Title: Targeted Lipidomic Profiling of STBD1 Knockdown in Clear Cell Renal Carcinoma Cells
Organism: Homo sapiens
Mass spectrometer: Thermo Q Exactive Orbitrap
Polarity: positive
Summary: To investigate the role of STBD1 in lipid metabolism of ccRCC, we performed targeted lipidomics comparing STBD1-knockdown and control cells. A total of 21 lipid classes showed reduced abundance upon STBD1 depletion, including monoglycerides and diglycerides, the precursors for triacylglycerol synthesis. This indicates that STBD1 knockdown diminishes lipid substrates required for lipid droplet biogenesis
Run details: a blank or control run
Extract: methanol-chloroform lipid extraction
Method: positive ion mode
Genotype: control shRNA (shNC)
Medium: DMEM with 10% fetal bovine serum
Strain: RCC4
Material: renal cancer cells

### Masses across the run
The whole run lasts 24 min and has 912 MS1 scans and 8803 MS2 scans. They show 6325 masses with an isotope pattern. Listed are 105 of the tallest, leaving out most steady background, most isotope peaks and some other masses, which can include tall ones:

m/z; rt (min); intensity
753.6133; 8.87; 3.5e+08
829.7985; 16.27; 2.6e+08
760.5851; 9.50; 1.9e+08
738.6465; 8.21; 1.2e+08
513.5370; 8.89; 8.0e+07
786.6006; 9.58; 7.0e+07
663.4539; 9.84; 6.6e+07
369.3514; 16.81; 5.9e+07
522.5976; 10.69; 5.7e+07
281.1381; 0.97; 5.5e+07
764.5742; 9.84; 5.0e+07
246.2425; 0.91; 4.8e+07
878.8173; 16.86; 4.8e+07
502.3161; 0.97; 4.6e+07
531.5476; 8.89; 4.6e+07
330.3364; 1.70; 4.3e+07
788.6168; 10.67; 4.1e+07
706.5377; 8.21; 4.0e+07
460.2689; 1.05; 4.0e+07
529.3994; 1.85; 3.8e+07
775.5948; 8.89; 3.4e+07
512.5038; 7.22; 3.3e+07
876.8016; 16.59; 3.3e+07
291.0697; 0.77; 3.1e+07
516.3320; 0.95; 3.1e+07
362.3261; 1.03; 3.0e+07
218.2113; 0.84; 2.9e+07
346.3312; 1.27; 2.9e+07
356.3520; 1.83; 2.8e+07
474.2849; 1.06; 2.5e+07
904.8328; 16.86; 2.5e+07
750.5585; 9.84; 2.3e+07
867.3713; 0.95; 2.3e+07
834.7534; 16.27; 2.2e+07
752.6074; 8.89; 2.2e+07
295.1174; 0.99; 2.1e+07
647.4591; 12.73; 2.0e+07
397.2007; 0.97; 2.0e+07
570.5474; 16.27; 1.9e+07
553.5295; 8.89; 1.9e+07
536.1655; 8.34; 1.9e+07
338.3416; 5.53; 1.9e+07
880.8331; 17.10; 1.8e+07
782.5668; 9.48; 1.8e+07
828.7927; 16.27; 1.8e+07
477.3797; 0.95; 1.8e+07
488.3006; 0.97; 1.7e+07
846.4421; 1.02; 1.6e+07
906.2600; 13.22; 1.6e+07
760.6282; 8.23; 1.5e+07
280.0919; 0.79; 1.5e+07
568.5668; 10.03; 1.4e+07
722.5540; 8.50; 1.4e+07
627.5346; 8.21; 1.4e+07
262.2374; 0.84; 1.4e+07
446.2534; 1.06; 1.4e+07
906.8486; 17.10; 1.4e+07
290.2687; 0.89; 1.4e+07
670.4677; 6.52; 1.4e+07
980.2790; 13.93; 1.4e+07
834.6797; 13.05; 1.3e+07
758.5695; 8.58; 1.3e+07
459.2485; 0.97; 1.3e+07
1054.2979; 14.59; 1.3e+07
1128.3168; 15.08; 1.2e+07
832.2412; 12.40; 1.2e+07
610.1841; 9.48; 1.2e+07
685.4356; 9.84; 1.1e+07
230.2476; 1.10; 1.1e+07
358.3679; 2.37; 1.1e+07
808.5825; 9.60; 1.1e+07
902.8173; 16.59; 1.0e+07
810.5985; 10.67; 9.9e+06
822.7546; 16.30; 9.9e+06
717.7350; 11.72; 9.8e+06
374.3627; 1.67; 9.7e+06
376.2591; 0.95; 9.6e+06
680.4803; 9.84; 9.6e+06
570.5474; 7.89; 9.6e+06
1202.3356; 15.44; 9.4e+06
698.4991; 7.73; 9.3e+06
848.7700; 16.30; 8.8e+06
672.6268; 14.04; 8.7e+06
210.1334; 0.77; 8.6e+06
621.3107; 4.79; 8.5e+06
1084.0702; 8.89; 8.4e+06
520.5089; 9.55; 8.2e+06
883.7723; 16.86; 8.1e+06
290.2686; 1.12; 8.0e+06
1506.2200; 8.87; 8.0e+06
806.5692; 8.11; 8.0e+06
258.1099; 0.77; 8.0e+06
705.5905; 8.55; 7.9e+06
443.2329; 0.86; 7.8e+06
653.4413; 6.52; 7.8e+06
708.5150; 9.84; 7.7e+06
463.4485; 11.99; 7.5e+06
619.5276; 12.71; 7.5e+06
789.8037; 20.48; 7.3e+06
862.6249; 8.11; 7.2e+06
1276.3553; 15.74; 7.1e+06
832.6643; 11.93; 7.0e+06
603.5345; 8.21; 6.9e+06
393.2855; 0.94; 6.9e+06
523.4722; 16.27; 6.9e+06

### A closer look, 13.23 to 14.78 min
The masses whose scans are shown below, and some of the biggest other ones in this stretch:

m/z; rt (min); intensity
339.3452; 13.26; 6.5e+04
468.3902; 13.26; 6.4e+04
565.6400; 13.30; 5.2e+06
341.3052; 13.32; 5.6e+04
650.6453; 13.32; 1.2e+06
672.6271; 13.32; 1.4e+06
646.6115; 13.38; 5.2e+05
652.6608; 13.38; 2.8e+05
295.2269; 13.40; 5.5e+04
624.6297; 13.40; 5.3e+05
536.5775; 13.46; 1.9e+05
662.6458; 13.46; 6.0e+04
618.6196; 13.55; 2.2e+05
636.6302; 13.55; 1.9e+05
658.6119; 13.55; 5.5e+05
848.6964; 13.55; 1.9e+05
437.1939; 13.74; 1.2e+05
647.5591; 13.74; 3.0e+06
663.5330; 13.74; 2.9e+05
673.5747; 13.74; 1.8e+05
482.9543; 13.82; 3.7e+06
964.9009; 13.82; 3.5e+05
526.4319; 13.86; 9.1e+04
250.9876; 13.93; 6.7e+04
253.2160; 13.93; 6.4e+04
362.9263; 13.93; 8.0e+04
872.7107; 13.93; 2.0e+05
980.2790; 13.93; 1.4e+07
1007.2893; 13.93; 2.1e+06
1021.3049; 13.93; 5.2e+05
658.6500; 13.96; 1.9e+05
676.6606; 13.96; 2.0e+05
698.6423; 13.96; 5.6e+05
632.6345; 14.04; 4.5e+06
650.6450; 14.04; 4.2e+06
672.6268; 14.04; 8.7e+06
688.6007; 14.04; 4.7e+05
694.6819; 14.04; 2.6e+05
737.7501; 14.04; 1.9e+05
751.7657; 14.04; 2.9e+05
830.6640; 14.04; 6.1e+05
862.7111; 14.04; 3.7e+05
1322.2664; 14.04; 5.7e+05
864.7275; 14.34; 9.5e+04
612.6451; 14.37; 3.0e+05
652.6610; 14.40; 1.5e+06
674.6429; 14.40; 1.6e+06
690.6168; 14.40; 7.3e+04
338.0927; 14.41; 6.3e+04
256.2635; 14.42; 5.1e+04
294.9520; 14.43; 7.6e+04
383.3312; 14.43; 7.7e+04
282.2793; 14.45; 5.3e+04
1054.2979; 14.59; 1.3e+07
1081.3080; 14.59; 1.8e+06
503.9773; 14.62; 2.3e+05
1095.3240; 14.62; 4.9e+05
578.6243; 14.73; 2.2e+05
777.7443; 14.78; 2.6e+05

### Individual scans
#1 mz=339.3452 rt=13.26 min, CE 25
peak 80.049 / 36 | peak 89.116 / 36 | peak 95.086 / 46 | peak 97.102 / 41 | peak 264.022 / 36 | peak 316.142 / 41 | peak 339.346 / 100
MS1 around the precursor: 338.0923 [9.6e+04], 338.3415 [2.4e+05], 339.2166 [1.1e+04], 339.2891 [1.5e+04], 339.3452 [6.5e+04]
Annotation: Tentatively the lipid FA 22:1 amide (C22H43NO, [M+H]+). The selected precursor is its M+1 isotope peak. (p = 0.91)

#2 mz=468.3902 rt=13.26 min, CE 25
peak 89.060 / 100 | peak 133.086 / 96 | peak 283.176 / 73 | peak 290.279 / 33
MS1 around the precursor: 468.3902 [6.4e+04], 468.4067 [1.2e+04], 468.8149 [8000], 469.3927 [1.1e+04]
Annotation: Tentative composition C24H54NO7+. (p = 0.64).
Possible structures for C24H50O7 [M+NH4]+ (probability):
- Hexaethylene glycol monododecyl ether, CCCCCCCCCCCCOCCOCCOCCOCCOCCOCCO (35%)
- none of these (65%)
Peaks:
- 283.176 = C12H27O7+ loss of C12H27N

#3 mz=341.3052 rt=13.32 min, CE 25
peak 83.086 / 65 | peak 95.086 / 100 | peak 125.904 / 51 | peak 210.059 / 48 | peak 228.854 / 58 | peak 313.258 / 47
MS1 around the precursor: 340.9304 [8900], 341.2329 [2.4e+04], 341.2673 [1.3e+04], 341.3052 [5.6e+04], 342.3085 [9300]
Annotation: Tentative composition C21H41O3+. May be an in-source fragment.

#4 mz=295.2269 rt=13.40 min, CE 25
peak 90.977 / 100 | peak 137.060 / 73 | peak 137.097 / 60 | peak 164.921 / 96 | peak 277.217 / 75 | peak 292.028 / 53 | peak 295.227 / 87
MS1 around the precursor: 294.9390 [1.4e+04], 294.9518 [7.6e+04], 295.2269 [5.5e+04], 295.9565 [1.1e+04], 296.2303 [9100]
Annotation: Tentative composition C18H31O3+. This scan alone may not settle the call. The spectrum may be mixed.

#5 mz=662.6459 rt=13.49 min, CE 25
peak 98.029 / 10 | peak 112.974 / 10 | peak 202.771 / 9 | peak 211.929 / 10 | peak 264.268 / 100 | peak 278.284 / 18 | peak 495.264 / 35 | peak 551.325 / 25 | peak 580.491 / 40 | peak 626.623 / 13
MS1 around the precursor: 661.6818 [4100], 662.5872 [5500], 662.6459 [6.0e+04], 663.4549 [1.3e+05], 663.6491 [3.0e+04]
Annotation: The ion is C43H84NO3+. This scan alone may not settle the call.

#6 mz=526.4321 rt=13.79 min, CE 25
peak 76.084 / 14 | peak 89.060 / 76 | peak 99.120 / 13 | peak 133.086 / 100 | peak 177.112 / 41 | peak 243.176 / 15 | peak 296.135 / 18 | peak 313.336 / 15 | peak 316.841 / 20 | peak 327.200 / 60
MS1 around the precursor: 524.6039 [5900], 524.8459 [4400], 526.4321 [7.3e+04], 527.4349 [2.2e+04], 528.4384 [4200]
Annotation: Ion C27H60NO8+, likely [M+NH4]+ of C27H56O8; structure open. This scan alone may not settle the call. (p = 0.91).
Possible structures for C27H56O8 [M+NH4]+ (probability):
- CCCCCCCCCCCCCOCCOCCOCCOCCOCCOCCOCCO (27%)
- CC(C)CCCCCCCCCCOCCOCCOCCOCCOCCOCCOCCO (6%)
- CCCCCCCCCCCC(C)OCCOCCOCCOCCOCCOCCOCCO (in silico) (4%)
- none of these (63%)
Peaks:
- 243.176 = C17H23O+

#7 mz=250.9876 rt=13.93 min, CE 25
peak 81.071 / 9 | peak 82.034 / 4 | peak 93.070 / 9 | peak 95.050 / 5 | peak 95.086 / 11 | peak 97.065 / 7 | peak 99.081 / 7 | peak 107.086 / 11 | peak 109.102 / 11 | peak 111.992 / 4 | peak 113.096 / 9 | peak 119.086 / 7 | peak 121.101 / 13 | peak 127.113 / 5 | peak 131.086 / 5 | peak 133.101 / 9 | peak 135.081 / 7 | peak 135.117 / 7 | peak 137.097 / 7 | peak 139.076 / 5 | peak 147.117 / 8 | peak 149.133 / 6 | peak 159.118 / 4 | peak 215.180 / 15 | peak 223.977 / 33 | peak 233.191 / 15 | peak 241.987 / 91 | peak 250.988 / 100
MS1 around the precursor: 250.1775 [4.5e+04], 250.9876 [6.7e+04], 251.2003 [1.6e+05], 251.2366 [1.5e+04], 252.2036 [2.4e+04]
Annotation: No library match. No confident formula. Precursor loses HCN to 223.977. Fragments with one fitting formula: 95.050 C6H7O+. The spectrum may be mixed.

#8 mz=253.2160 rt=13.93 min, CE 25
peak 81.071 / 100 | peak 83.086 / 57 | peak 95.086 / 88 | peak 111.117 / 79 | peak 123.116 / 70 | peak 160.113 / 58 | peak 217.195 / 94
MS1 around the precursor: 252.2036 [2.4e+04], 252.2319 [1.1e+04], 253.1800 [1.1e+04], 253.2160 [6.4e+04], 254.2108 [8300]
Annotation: Ion C16H29O2+, likely [M+H]+ of C16H28O2; structure open. (p = 0.70).
Peaks:
- 81.071 = C6H9+ loss of C10H20O2
- 83.086 = C6H11+ loss of C10H18O2
- 95.086 = C7H11+ loss of C9H18O2
- 111.117 = C8H15+ loss of C8H14O2
- 123.116 = C9H15+ loss of C7H14O2

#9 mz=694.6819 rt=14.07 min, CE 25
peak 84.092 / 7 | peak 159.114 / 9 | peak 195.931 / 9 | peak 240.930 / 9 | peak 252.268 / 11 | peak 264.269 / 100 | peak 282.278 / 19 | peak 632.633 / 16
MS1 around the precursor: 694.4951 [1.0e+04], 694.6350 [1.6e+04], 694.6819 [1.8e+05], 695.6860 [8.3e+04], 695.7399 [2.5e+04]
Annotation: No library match. Formula candidates: C43H88N3O3+ 0.27. Fragments with one fitting formula: 159.114 C7H15N2O2+.

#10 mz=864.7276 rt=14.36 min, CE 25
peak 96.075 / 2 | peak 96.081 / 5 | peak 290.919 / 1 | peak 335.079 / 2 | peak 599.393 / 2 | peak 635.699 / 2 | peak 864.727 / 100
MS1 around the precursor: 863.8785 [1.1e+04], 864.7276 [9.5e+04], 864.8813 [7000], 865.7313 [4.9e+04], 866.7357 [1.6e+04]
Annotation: The ion is C50H99NNaO8+. Another ion of the same compound would help confirm this.

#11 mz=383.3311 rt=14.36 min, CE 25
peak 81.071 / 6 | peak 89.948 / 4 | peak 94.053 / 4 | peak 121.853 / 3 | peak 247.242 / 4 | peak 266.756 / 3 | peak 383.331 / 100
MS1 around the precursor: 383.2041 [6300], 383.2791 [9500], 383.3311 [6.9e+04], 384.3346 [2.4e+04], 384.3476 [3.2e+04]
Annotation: Tentative composition C27H43O+. This scan alone may not settle the call.

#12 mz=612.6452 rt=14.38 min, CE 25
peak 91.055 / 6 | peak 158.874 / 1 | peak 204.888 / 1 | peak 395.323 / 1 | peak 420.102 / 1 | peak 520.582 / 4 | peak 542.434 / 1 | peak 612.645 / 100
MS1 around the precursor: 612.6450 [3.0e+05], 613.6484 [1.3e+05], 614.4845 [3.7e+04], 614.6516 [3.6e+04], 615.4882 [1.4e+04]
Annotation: Tentative composition C43H82N+.

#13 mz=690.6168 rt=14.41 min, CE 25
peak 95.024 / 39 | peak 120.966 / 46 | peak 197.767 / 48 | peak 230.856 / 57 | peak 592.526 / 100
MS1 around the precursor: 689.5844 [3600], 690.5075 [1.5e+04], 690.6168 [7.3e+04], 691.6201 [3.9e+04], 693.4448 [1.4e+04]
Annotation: The ion is C42H85KNO3+. Another ion of the same compound would help confirm this. Much of the strong signal is not assigned to this ion.

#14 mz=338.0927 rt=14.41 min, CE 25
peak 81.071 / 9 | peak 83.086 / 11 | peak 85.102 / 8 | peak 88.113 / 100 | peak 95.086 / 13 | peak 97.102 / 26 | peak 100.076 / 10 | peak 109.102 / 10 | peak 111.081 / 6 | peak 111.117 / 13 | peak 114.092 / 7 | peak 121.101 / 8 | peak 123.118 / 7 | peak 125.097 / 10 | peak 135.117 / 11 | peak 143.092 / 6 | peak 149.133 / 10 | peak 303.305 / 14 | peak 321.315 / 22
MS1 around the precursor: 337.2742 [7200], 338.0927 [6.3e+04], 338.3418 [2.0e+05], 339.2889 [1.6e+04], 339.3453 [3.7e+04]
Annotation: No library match. No confident formula. Fragments with one fitting formula: 135.117 C10H15+, 125.097 C8H13O+, 123.118 C9H15+, 121.101 C9H13+, 114.092 C6H12NO+, 111.117 C8H15+, 111.081 C7H11O+, 109.102 C8H13+, 100.076 C5H10NO+, 97.102 C7H13+, 95.086 C7H11+, 88.113 C5H14N+, 85.102 C6H13+, 83.086 C6H11+. The spectrum may be mixed.

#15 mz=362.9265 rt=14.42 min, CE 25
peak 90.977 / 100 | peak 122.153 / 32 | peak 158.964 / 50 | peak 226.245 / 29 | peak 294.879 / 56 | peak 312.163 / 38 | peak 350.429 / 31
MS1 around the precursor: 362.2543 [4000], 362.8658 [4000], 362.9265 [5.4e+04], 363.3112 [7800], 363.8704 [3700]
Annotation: Likely salt cluster ion. This scan alone may not settle the call. (p = 0.92)

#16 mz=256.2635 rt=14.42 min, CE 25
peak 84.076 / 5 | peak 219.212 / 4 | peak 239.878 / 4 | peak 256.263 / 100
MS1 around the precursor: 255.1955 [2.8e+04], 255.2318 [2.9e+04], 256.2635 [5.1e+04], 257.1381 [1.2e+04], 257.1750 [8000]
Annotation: Tentative composition C16H34NO+.

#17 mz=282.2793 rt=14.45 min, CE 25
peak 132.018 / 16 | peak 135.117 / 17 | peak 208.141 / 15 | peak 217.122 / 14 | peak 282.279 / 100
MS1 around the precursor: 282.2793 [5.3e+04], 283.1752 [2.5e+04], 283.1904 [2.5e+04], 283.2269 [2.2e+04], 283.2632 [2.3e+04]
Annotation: The ion is C18H36NO+. This scan alone may not settle the call.

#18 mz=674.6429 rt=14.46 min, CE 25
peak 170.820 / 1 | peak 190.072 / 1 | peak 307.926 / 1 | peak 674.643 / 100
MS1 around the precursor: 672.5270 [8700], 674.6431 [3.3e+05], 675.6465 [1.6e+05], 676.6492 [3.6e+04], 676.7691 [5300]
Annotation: Appears at about the same time as scan 13, and together they fit one molecule, C42H85NO3, as [M+K]+ there and [M+Na]+ here. So this ion is probably C42H85NNaO3+.

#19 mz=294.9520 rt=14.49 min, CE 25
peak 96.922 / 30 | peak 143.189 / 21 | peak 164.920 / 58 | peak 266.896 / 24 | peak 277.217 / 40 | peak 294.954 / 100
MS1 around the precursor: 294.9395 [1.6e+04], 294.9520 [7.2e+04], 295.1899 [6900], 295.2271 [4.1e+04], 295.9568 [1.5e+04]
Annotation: Likely inorganic or metal-containing ion. (p = 0.65) The spectrum may be mixed.

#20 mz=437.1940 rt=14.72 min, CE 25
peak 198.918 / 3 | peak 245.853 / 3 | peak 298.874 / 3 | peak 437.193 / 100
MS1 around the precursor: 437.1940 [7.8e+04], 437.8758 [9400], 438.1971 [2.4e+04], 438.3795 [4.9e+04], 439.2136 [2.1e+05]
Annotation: Tentative composition C24H30NaO6+. This scan alone may not settle the call.

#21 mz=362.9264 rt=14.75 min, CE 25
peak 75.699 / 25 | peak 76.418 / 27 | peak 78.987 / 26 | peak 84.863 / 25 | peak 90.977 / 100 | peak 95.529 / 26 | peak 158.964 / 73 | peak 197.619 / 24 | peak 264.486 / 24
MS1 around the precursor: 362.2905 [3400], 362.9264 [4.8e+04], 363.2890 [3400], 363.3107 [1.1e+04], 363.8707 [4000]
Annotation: Likely salt cluster ion. This scan alone may not settle the call. (p = 0.78)

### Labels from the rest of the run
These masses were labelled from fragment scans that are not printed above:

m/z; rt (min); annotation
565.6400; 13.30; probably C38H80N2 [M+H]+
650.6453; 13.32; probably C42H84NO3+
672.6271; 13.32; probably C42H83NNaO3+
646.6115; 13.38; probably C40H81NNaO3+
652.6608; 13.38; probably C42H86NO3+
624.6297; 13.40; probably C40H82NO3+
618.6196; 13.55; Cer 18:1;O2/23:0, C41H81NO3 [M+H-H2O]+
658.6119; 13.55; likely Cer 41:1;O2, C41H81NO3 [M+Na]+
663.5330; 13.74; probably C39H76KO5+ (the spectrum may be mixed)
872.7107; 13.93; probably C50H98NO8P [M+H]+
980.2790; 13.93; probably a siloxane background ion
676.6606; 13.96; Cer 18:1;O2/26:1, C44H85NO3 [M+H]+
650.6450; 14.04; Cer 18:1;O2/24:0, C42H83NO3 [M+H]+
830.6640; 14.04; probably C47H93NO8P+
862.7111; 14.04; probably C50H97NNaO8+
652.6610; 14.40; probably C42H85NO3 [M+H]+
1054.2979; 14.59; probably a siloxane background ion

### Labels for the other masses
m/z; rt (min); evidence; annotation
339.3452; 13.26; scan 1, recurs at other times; perhaps an isotope peak of C22H44NO+ (perhaps background, or a peak's tail)
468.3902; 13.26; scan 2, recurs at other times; tentatively C24H54NO7+ (perhaps background, or a peak's tail)
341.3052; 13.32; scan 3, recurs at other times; tentatively C21H41O3+ (perhaps background, or a peak's tail)
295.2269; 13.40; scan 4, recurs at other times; tentatively C18H31O3+ (the spectrum may be mixed) (perhaps background, or a peak's tail)
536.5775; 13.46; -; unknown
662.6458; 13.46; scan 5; probably C43H84NO3+
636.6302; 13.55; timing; probably [M+H]+ of the molecule that gives 658.6119 (likely Cer 41:1;O2)
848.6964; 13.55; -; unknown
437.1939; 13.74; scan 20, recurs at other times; tentatively C24H30NaO6+ (perhaps background, or a peak's tail)
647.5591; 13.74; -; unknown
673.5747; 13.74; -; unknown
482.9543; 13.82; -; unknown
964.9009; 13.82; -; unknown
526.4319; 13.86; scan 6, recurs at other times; probably C27H56O8 [M+NH4]+ (perhaps background, or a peak's tail)
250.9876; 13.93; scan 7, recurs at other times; unknown (perhaps background, or a peak's tail)
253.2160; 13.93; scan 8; probably C16H28O2 [M+H]+
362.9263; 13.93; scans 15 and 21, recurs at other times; probably a salt cluster ion (perhaps background, or a peak's tail)
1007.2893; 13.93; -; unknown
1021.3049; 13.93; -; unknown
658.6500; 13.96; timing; probably [M+H-H2O]+ of the molecule that gives 676.6606 (Cer 18:1;O2/26:1)
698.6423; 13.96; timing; probably [M+Na]+ of the molecule that gives 676.6606 (Cer 18:1;O2/26:1)
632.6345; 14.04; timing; probably [M+H-H2O]+ of the molecule that gives 650.6450 (Cer 18:1;O2/24:0)
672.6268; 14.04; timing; probably [M+Na]+ of the molecule that gives 650.6450 (Cer 18:1;O2/24:0)
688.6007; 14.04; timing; probably [M+K]+ of the molecule that gives 650.6450 (Cer 18:1;O2/24:0)
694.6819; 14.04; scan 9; unknown
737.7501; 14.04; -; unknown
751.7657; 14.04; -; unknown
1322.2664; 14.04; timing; probably [2M+Na]+ of the molecule that gives 650.6450 (Cer 18:1;O2/24:0)
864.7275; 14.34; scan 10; probably C50H99NNaO8+
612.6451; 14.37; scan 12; tentatively C43H82N+
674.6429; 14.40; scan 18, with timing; probably [M+Na]+ of the molecule that gives 652.6610 (C42H85NO3)
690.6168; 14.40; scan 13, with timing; probably [M+K]+ of the molecule that gives 652.6610 (C42H85NO3)
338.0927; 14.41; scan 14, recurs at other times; unknown (perhaps background, or a peak's tail)
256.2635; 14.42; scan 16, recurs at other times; tentatively C16H34NO+ (perhaps background, or a peak's tail)
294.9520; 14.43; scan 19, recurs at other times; probably an inorganic or metal-containing ion (perhaps background, or a peak's tail)
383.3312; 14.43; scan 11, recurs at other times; tentatively C27H43O+ (perhaps background, or a peak's tail)
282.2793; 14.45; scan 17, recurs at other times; probably C18H36NO+ (perhaps background, or a peak's tail)
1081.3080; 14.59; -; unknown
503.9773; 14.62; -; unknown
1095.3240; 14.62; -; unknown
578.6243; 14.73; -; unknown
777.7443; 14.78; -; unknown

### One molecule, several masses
- At 13.55 min, 2 masses probably come from one molecule, likely Cer 41:1;O2 (C41H81NO3): 658.6119 [M+Na]+ and 636.6302 [M+H]+.
- At 13.96 min, 3 masses probably come from one molecule, Cer 18:1;O2/26:1 (C44H85NO3): 676.6606 [M+H]+, 698.6423 [M+Na]+ and 658.6500 [M+H-H2O]+.
- At 14.04 min, 5 masses probably come from one molecule, Cer 18:1;O2/24:0 (C42H83NO3): 650.6450 [M+H]+, 672.6268 [M+Na]+, 688.6007 [M+K]+, 632.6345 [M+H-H2O]+ and 1322.2664 [2M+Na]+.
- At 14.40 min, 3 masses probably come from one molecule, C42H85NO3: 652.6610 [M+H]+, 674.6429 [M+Na]+ and 690.6168 [M+K]+.